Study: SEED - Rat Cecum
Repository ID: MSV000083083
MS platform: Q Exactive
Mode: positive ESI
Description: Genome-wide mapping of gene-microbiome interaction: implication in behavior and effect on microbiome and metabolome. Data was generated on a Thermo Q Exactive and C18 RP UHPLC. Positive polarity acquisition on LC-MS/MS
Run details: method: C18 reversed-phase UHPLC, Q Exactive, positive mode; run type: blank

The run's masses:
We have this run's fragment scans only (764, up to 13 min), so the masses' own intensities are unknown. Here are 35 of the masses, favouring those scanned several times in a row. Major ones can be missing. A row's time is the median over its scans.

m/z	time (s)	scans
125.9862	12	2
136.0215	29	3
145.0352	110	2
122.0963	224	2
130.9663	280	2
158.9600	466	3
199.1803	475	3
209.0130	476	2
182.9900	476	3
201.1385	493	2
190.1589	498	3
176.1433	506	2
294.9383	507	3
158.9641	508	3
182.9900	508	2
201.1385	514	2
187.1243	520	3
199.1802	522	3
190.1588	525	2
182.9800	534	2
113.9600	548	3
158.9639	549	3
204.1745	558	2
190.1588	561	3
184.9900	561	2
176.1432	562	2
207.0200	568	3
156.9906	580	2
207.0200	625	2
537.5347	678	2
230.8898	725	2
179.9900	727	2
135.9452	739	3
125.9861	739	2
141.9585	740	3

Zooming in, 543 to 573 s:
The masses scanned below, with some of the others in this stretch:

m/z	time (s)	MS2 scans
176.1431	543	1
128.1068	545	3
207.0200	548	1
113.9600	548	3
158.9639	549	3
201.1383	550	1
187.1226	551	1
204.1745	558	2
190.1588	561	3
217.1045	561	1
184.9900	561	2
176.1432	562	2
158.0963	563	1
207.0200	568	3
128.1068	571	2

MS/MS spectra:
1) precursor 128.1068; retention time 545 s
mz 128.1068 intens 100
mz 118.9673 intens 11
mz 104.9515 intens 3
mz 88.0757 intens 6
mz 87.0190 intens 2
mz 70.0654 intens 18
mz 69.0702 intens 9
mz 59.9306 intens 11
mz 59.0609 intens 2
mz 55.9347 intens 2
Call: The ion is C7H14NO+.
Possible structures for C7H13NO [M+H]+ (probability):
1-acetylpiperidine, CC(=O)N1CCCCC1: 0.13
something else: 0.87
Peak formulas, by exact mass:
128.1068 C7H14NO+ (precursor)
88.0757 C4H10NO+ (C3H4 lost)
70.0654 C4H8N+ (C3H6O lost)
69.0702 C5H9+ (C2H5NO lost)

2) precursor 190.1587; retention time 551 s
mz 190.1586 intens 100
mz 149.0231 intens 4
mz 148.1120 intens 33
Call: Ion C13H20N+, likely [M+H]+ of C13H19N; structure open.
Peak formulas, by exact mass:
190.1586 C13H20N+ (precursor)
148.1120 C10H14N+ (C3H6 lost)

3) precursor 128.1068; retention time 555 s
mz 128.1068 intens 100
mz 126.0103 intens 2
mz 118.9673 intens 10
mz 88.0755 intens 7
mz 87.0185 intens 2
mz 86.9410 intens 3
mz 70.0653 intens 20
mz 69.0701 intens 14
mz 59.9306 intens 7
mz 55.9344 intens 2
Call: The ion is C7H14NO+.
Possible structures for C7H13NO [M+H]+ (probability):
1-acetylpiperidine, CC(=O)N1CCCCC1: 0.13
something else: 0.87
Peak formulas, by exact mass:
128.1068 C7H14NO+ (precursor)
88.0755 C4H10NO+ (C3H4 lost)
70.0653 C4H8N+ (C3H6O lost)
69.0701 C5H9+ (C2H5NO lost)

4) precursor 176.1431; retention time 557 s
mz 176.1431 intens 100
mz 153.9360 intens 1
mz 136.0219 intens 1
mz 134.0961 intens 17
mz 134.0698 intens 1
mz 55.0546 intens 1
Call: The ion is C12H18N+.
Peak formulas, by exact mass:
176.1431 C12H18N+ (precursor)
134.0961 C9H12N+ (C3H6 lost)
55.0546 C4H7+ (C8H11N lost)

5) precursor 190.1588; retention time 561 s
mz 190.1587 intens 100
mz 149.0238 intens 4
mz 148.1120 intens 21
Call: Ion C13H20N+, likely [M+H]+ of C13H19N; structure open.
Peak formulas, by exact mass:
190.1587 C13H20N+ (precursor)
148.1120 C10H14N+ (C3H6 lost)

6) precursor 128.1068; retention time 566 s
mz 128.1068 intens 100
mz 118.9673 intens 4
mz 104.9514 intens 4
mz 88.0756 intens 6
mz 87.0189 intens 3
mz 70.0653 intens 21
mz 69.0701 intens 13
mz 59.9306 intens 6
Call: The ion is C7H14NO+.
Possible structures for C7H13NO [M+H]+ (probability):
1-acetylpiperidine, CC(=O)N1CCCCC1: 0.13
something else: 0.87
Peak formulas, by exact mass:
128.1068 C7H14NO+ (precursor)
88.0756 C4H10NO+ (C3H4 lost)
70.0653 C4H8N+ (C3H6O lost)
69.0701 C5H9+ (C2H5NO lost)

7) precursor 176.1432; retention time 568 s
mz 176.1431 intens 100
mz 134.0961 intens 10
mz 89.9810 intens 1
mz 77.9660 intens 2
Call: The ion is C12H18N+.
Peak formulas, by exact mass:
176.1431 C12H18N+ (precursor)
134.0961 C9H12N+ (C3H6 lost)

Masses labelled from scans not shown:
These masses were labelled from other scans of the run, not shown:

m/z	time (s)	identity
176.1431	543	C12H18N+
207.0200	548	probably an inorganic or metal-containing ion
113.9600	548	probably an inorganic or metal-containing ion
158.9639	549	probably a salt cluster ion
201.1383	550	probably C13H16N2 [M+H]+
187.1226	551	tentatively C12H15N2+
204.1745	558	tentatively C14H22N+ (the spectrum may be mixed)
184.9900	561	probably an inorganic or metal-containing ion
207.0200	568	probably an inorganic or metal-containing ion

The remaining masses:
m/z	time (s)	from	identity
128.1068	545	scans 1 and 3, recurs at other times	C7H14NO+ (perhaps background, or a peak's tail)
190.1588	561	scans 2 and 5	probably C13H19N [M+H]+
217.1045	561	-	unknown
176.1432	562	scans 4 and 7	C12H18N+
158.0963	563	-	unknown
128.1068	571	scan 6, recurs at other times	C7H14NO+ (perhaps background, or a peak's tail)